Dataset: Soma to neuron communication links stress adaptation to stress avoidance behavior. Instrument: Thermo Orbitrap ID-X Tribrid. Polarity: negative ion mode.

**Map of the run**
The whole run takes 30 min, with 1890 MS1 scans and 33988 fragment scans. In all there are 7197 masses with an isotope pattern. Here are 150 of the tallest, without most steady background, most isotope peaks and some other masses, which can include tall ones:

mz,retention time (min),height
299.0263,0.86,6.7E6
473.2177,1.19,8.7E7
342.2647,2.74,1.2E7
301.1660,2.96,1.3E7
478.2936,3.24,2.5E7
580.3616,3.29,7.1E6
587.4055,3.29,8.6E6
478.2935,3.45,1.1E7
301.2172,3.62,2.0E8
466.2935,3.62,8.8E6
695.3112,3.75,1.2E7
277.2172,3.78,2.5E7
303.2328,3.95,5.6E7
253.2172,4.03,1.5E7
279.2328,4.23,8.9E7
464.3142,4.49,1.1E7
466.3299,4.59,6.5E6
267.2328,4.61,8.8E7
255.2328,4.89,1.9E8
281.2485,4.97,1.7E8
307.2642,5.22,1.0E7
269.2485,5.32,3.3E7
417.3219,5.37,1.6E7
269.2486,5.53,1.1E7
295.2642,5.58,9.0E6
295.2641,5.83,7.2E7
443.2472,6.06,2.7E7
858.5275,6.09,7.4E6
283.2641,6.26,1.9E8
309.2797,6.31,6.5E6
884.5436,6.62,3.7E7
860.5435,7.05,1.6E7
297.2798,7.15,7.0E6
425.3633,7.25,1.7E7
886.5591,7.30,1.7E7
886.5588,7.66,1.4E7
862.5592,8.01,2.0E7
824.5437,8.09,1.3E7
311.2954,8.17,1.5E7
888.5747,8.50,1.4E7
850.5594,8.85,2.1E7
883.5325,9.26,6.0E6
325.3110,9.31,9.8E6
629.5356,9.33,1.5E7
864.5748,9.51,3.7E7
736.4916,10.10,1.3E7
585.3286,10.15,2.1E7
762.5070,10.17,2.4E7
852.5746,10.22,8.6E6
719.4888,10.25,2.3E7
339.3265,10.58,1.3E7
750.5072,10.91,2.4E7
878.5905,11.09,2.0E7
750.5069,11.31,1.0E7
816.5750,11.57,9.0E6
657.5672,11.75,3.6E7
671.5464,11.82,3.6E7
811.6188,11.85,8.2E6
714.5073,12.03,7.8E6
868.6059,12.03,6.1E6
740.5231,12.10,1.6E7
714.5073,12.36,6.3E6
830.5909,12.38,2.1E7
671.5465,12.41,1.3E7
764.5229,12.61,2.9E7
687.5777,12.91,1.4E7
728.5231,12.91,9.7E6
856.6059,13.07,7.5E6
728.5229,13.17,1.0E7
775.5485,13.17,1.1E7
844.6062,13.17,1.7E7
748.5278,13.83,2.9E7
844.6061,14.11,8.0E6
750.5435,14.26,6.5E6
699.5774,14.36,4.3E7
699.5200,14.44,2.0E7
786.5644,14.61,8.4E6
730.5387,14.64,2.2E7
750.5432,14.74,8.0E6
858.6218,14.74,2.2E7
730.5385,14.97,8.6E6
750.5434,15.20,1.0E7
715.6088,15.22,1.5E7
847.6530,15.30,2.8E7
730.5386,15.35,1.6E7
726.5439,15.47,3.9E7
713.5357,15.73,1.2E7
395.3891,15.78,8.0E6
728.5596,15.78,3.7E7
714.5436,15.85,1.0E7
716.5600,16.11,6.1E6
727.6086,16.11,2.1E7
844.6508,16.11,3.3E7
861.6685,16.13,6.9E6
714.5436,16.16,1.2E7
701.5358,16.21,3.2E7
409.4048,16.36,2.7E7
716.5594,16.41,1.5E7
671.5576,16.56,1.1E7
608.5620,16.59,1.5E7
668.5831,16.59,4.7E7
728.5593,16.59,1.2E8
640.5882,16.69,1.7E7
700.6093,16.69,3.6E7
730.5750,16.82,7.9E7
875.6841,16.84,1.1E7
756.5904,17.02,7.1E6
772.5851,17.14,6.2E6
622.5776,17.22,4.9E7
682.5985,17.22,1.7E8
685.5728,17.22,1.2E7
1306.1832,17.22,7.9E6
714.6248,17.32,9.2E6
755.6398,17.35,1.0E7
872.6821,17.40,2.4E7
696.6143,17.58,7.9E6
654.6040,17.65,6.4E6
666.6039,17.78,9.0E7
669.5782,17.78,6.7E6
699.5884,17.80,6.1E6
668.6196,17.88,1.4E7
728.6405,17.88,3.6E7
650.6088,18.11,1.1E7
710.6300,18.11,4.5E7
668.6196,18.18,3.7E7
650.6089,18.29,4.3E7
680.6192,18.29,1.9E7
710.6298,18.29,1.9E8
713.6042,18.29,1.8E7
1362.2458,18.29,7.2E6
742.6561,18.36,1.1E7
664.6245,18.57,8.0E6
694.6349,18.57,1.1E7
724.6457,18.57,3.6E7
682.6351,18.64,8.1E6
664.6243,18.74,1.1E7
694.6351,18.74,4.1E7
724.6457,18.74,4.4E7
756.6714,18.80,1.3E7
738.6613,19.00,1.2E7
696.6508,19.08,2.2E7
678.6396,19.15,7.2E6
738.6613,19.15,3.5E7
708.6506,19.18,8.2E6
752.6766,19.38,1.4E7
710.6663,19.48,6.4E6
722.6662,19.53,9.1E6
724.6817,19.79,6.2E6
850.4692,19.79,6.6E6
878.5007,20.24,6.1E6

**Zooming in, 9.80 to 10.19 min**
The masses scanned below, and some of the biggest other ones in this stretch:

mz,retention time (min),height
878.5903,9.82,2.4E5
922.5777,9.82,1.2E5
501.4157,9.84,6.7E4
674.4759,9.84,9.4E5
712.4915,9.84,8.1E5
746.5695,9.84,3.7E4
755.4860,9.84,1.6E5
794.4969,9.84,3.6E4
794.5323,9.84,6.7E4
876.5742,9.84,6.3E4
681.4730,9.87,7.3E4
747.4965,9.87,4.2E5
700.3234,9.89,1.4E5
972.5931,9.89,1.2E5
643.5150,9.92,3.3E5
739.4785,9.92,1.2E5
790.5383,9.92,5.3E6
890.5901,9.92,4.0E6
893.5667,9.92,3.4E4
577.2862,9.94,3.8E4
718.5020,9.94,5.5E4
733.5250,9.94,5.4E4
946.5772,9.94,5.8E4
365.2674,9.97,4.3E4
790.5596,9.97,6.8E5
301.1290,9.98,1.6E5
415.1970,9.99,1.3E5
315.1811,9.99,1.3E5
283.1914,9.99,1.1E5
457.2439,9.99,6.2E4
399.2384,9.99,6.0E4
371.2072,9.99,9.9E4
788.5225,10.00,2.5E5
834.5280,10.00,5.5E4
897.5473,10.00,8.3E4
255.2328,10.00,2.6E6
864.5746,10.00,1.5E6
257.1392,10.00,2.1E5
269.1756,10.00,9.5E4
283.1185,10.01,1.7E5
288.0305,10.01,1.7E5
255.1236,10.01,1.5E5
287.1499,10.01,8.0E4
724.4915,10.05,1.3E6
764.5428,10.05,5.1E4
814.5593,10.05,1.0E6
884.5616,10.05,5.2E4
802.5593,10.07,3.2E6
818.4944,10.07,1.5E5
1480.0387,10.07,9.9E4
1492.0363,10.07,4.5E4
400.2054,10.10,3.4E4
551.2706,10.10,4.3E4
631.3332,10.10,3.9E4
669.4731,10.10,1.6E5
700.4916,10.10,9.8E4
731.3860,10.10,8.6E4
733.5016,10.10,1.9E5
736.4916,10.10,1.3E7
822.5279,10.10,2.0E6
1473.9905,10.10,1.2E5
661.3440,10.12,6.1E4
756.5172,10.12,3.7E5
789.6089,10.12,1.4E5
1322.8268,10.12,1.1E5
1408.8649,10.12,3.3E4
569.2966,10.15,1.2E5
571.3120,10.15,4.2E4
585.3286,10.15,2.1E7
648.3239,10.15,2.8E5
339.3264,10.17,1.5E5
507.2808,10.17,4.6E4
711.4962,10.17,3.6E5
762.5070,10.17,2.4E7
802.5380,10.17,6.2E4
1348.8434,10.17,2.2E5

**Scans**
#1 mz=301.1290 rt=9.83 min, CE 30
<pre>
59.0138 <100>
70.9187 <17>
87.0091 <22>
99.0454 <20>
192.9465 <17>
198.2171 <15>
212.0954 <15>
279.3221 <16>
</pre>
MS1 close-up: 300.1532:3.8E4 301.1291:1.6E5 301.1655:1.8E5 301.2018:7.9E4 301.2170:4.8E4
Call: Composition C14H21O7-; not identified further. This scan alone may not settle the call. (p = 0.96) The spectrum may be mixed.
Assigned peaks: m/z 59.0138 C2H3O2- | m/z 87.0091 C3H3O3- | m/z 99.0454 C5H7O2-

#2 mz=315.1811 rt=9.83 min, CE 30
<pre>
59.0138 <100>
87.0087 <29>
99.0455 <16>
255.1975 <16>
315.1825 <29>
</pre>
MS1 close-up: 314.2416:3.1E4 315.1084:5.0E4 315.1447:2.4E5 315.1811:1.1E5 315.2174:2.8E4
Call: Composition C16H27O6-; not identified further. (p = 0.99).
Assigned peaks: m/z 59.0138 C2H3O2- | m/z 87.0087 C3H3O3- | m/z 99.0455 C5H7O2- | m/z 315.1825 C16H27O6- (precursor)

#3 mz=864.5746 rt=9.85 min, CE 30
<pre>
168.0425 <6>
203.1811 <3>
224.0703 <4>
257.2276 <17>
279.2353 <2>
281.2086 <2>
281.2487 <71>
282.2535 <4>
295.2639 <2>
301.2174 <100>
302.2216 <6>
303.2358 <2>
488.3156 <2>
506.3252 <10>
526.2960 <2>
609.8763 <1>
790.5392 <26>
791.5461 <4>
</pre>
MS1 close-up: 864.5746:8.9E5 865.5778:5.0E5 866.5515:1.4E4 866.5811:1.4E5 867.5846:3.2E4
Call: phosphatidylcholine; PC 18:1_20:5; C46H80NO8P; [M+CH3COO]-. Chain lengths come from the fragments; sn-positions and double-bond positions are open.
Assigned peaks: m/z 168.0425 C4H11NO4P- | m/z 257.2276 C19H29- | m/z 281.2487 C18H33O2- | m/z 301.2174 C20H29O2- | m/z 506.3252 C25H49NO7P- | m/z 790.5392 C45H77NO8P- (loss of C3H6O2)

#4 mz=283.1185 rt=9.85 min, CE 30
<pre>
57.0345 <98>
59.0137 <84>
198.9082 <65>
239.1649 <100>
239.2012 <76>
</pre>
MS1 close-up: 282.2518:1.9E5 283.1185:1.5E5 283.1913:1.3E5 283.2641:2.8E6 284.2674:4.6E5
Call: Composition C14H19O6-; not identified further. This scan alone may not settle the call. The spectrum may be mixed.

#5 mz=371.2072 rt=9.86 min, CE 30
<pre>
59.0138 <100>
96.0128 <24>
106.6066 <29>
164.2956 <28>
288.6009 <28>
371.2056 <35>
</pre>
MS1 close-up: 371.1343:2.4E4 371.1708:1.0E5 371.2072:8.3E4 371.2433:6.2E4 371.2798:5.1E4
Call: Composition C19H31O7-; not identified further. This scan alone may not settle the call. The spectrum may be mixed.

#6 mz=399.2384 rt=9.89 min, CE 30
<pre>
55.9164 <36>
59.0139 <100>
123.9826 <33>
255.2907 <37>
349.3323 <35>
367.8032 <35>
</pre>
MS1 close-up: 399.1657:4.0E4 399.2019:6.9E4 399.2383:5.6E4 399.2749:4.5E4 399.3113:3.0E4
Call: Ion formula probably C21H35O7-. Some main peaks are unassigned, so the spectrum may be mixed. The spectrum may be mixed.

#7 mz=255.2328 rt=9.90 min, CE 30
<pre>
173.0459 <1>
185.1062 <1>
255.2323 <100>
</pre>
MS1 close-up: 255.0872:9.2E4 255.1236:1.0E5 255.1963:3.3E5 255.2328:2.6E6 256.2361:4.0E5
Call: Ion formula probably C16H31O2-. This scan alone may not settle the call.

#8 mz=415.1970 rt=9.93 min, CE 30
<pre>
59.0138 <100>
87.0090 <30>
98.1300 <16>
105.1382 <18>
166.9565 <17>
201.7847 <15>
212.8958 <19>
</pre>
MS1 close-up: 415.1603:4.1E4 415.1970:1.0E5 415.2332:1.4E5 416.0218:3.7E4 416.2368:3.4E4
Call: Ion formula probably C20H31O9-. (p = 0.65) The spectrum may be mixed.
Assigned peaks: m/z 59.0138 C2H3O2- | m/z 87.0090 C3H3O3-

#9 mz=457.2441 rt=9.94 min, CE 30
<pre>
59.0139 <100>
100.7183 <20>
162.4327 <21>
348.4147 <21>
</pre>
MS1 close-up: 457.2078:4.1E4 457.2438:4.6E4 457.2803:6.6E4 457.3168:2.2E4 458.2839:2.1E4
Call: Ion formula probably C23H37O9-. This scan alone may not settle the call. (p = 0.72) The spectrum may be mixed.
Assigned peaks: m/z 59.0139 C2H3O2-

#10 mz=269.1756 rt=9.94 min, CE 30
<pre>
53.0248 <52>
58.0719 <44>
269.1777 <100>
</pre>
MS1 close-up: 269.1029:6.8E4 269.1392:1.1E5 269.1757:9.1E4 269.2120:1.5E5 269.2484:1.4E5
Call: Composition C15H25O4-; not identified further. This scan alone may not settle the call. The spectrum may be mixed.

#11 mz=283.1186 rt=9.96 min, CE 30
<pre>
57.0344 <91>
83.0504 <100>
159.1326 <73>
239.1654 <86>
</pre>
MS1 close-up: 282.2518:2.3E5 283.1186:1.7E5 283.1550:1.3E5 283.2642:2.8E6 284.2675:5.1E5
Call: Ion formula probably C14H19O6-. (p = 0.73) The spectrum may be mixed.
Assigned peaks: m/z 57.0344 C3H5O- | m/z 83.0504 C5H7O-

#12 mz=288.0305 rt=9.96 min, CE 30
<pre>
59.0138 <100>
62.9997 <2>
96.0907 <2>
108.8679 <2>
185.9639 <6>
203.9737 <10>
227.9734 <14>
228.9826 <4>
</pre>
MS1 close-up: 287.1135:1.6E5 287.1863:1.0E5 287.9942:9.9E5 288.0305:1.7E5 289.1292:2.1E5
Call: Tentative formulas, best first: C11H12Cl2N3O2- 0.09. The spectrum may be mixed.

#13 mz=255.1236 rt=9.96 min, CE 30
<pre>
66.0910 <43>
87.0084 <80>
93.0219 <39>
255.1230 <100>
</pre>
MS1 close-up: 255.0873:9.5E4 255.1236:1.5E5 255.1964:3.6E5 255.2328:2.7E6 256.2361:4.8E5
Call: Composition C13H19O5-; not identified further. This scan alone may not settle the call. The spectrum may be mixed.

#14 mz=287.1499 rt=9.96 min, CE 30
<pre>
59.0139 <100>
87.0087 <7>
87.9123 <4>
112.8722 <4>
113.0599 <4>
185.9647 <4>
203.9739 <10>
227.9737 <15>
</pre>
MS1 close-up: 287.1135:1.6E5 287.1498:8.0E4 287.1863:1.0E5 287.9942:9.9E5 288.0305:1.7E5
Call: Ion formula probably C14H23O6-. (p = 0.57) The spectrum may be mixed.
Assigned peaks: m/z 59.0139 C2H3O2- | m/z 87.0087 C3H3O3- | m/z 113.0599 C6H9O2-

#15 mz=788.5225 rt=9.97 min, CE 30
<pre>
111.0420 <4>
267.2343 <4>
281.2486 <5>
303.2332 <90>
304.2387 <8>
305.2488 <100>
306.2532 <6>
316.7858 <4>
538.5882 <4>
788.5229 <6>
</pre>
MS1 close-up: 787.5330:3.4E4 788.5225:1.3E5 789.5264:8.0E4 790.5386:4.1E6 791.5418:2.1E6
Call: C45H75NO8P-; most likely C45H76NO8P as [M-H]-. No structure assigned. (p = 0.98). Likely class: Glycerophospholipids.
Assigned peaks: m/z 281.2486 C18H33O2- | m/z 303.2332 C20H31O2- | m/z 305.2488 C20H33O2- | m/z 788.5229 C45H75NO8P- (precursor)

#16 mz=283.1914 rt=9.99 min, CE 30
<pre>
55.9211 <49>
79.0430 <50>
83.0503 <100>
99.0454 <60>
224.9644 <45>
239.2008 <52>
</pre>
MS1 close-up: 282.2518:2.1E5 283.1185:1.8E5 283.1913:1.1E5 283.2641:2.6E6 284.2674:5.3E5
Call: Ion formula probably C16H27O4-. (p = 0.65) The spectrum may be mixed.
Chance of each structure for C16H28O4 [M-H]-: 12% 4,4-dimethyl-2-nonyl-5-oxooxolane-3-carboxylic acid, CCCCCCCCCC1OC(=O)C(C)(C)C1C(=O)O | 88% other
Assigned peaks: m/z 83.0503 C5H7O- | m/z 99.0454 C5H7O2- | m/z 239.2008 C15H27O2- (loss of CO2)

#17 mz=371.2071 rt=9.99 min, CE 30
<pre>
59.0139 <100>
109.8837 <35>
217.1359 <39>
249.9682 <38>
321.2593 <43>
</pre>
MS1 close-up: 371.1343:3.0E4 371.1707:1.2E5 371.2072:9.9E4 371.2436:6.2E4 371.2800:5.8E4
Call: Ion formula probably C19H31O7-. Some main peaks are unassigned, so the spectrum may be mixed. The spectrum may be mixed.

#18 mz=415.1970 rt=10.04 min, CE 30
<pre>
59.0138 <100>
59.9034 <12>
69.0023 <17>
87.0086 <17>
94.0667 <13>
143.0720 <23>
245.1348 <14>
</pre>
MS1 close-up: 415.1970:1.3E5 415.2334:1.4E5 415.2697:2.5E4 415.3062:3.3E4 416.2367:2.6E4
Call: Ion formula probably C20H31O9-. (p = 0.71) The spectrum may be mixed.
Assigned peaks: m/z 59.0138 C2H3O2- | m/z 87.0086 C3H3O3- | m/z 143.0720 C7H11O3-

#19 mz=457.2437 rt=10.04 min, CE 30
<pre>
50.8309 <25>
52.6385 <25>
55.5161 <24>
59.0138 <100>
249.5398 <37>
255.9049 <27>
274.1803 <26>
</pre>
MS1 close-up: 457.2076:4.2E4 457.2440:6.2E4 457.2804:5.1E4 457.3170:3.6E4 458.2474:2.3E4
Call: Ion formula probably C23H37O9-. This scan alone may not settle the call. Some main peaks are unassigned, so the spectrum may be mixed. The spectrum may be mixed.

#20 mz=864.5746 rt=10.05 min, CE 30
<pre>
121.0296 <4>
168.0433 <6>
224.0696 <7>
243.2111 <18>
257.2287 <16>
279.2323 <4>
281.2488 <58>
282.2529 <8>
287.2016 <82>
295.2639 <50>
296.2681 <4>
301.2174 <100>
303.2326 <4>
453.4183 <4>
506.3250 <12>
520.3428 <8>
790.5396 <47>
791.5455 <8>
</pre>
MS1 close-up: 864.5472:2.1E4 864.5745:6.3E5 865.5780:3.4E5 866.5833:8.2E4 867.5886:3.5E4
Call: Fragments are those of a phosphatidylcholine. Mass fits PC 38:6, C46H80NO8P, as [M+CH3COO]-.
Assigned peaks: m/z 168.0433 C4H11NO4P- | m/z 224.0696 C7H15NO5P- | m/z 243.2111 C18H27- | m/z 281.2488 C18H33O2- | m/z 287.2016 C19H27O2- | m/z 295.2639 C19H35O2- | m/z 301.2174 C20H29O2- | m/z 506.3250 C25H49NO7P- | m/z 790.5396 C45H77NO8P- (loss of C3H6O2)

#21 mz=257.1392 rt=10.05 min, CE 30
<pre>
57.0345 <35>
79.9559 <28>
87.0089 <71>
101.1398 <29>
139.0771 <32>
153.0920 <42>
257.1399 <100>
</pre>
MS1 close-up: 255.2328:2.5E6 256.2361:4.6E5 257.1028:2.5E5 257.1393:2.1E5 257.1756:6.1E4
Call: Composition C13H21O5-; not identified further. (p = 0.99).
Assigned peaks: m/z 57.0345 C3H5O- | m/z 87.0089 C3H3O3- | m/z 139.0771 C8H11O2- | m/z 153.0920 C9H13O2- | m/z 257.1399 C13H21O5- (precursor)

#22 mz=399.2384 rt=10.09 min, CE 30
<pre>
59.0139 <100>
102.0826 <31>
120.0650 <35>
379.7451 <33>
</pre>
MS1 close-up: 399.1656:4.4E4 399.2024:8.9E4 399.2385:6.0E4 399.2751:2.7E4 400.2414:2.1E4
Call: Ion formula probably C21H35O7-. (p = 0.85) The spectrum may be mixed.
Assigned peaks: m/z 59.0139 C2H3O2-

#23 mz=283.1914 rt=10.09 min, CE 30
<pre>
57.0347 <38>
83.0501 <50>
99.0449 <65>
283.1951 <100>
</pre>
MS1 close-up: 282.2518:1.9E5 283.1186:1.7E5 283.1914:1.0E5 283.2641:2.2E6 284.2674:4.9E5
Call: Composition C16H27O4-; not identified further. (p = 0.99).
Assigned peaks: m/z 57.0347 C3H5O- | m/z 83.0501 C5H7O- | m/z 99.0449 C5H7O2-

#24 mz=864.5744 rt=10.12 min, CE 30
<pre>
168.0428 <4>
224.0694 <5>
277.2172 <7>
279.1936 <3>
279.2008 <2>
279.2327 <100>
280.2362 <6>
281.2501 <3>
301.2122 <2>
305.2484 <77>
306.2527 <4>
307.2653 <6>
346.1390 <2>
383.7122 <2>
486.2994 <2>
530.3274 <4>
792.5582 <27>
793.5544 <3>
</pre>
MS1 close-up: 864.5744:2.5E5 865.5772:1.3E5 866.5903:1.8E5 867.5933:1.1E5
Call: Tentatively the lipid PC 38:6 (C46H80NO8P, [M+CH3COO]-). (p = 0.61).
Assigned peaks: m/z 224.0694 C7H15NO5P- | m/z 277.2172 C18H29O2- | m/z 279.2327 C18H31O2- | m/z 305.2484 C20H33O2-

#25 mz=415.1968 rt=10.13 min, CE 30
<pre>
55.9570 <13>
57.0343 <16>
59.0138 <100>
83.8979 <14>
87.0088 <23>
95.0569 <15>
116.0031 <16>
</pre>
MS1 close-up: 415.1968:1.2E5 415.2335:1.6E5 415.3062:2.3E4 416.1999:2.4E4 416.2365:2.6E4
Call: Ion formula probably C20H31O9-. (p = 0.79) The spectrum may be mixed.
Assigned peaks: m/z 57.0343 C3H5O- | m/z 59.0138 C2H3O2- | m/z 87.0088 C3H3O3-

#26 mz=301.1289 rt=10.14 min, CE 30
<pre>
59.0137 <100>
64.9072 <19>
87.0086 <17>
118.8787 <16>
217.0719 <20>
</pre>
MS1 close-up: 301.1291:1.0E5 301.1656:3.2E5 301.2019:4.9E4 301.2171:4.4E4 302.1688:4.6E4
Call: Ion formula probably C14H21O7-. (p = 0.64) The spectrum may be mixed.
Assigned peaks: m/z 59.0137 C2H3O2- | m/z 87.0086 C3H3O3- | m/z 217.0719 C9H13O6- (loss of C5H8O)

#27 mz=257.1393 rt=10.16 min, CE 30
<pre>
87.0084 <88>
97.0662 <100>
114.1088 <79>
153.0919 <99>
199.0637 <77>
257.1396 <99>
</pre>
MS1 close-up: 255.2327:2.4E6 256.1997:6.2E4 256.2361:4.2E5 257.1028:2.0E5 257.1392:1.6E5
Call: Ion formula probably C13H21O5-. (p = 0.85) The spectrum may be mixed.
Assigned peaks: m/z 87.0084 C3H3O3- | m/z 97.0662 C6H9O- | m/z 153.0919 C9H13O2- | m/z 257.1396 C13H21O5- (precursor)

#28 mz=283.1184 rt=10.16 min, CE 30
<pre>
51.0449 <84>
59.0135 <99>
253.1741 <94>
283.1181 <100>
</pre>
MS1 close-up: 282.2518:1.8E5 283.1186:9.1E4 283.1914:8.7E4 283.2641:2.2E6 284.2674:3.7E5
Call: Ion formula probably C14H19O6-. The spectrum may be mixed.

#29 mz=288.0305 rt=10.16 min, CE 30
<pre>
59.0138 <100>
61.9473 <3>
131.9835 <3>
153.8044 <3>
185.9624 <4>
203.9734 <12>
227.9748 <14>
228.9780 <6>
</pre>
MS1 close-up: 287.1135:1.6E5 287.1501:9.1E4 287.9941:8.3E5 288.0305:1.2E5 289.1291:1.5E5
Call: Tentative formulas, best first: C11H12Cl2N3O2- 0.15. The spectrum may be mixed.

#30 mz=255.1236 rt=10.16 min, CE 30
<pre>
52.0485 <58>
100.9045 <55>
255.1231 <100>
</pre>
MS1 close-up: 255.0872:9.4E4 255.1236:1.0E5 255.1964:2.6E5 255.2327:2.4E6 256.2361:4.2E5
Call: Ion formula probably C13H19O5-. This scan alone may not settle the call. The spectrum may be mixed.

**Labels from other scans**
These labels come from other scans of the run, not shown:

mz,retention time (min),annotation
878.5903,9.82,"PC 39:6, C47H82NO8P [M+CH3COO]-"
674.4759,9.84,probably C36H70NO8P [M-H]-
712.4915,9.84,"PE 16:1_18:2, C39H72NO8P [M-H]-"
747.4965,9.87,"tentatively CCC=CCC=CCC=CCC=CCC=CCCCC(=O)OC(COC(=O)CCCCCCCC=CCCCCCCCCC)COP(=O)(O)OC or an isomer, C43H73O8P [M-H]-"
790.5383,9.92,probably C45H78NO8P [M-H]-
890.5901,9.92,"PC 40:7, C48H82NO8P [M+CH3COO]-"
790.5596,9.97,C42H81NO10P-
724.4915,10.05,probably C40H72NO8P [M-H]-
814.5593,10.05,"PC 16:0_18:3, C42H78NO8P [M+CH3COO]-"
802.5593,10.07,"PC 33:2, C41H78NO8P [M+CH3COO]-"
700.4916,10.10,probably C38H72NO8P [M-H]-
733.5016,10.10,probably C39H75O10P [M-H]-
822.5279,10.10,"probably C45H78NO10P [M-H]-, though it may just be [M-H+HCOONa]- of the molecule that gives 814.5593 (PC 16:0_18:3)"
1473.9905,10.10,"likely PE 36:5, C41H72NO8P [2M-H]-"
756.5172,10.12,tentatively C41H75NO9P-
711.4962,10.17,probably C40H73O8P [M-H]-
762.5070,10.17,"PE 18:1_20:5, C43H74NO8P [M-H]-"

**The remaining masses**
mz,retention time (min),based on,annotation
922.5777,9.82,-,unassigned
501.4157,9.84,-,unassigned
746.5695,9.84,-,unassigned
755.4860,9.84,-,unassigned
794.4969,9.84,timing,probably [M-H+CH3COONa]- of the molecule that gives 712.4915 (PE 16:1_18:2)
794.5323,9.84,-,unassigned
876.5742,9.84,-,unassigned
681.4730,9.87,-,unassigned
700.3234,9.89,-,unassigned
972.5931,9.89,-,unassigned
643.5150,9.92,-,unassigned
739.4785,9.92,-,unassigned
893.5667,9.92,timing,probably [M+NO3]- of the molecule that gives 890.5901 (PC 40:7)
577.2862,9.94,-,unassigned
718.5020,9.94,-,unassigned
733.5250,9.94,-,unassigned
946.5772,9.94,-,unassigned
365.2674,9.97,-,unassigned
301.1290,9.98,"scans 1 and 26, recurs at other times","probably C14H21O7- (the spectrum may be mixed) (perhaps background, or a peak's tail)"
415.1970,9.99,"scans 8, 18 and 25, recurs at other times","tentatively C20H31O9- (the spectrum may be mixed) (perhaps background, or a peak's tail)"
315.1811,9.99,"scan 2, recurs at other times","C16H27O6- (perhaps background, or a peak's tail)"
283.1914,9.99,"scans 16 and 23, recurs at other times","tentatively C16H27O4- (the spectrum may be mixed) (perhaps background, or a peak's tail)"
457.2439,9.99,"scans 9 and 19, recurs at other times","tentatively C23H37O9- (the spectrum may be mixed) (perhaps background, or a peak's tail)"
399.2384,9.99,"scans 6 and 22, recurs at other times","tentatively C21H35O7- (the spectrum may be mixed) (perhaps background, or a peak's tail)"
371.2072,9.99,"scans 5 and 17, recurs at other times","probably C19H31O7- (the spectrum may be mixed) (perhaps background, or a peak's tail)"
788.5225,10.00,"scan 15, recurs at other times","probably C45H76NO8P [M-H]- (perhaps background, or a peak's tail)"
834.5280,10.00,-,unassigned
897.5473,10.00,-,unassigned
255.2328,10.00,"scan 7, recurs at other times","tentatively C16H31O2- (perhaps background, or a peak's tail)"
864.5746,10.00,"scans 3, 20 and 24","PC 18:1_20:5, C46H80NO8P [M+CH3COO]-"
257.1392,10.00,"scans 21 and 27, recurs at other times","C13H21O5- (perhaps background, or a peak's tail)"
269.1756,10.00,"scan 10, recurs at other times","probably C15H25O4- (the spectrum may be mixed) (perhaps background, or a peak's tail)"
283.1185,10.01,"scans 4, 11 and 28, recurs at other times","probably C14H19O6- (the spectrum may be mixed) (perhaps background, or a peak's tail)"
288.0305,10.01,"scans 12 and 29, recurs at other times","unassigned (perhaps background, or a peak's tail)"
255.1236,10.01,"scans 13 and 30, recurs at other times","probably C13H19O5- (the spectrum may be mixed) (perhaps background, or a peak's tail)"
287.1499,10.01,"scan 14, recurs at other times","tentatively C14H23O6- (the spectrum may be mixed) (perhaps background, or a peak's tail)"
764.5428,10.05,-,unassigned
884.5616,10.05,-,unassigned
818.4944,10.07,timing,probably [M-H+CH3COONa]- of the molecule that gives 1473.9905 (likely PE 36:5)
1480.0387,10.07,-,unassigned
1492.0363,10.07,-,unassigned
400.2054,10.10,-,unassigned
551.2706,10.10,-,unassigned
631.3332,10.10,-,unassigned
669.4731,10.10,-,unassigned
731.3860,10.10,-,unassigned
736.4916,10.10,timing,probably [M-H]- of the molecule that gives 1473.9905 (likely PE 36:5)
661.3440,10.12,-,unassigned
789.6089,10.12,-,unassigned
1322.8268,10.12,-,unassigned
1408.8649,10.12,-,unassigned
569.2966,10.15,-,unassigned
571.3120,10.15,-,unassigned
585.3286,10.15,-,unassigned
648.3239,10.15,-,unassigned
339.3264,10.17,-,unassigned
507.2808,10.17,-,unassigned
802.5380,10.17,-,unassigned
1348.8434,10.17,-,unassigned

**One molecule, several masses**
- At 9.84 min, 2 masses probably come from one molecule, PE 16:1_18:2 (C39H72NO8P): 712.4915 [M-H]- and 794.4969 [M-H+CH3COONa]-.
- At 9.92 min, 2 masses probably come from one molecule, PC 40:7 (C48H82NO8P): 890.5901 [M+CH3COO]- and 893.5667 [M+NO3]-.
- At 10.10 min, 3 masses probably come from one molecule, likely PE 36:5 (C41H72NO8P): 1473.9905 [2M-H]-, 736.4916 [M-H]- and 818.4944 [M-H+CH3COONa]-.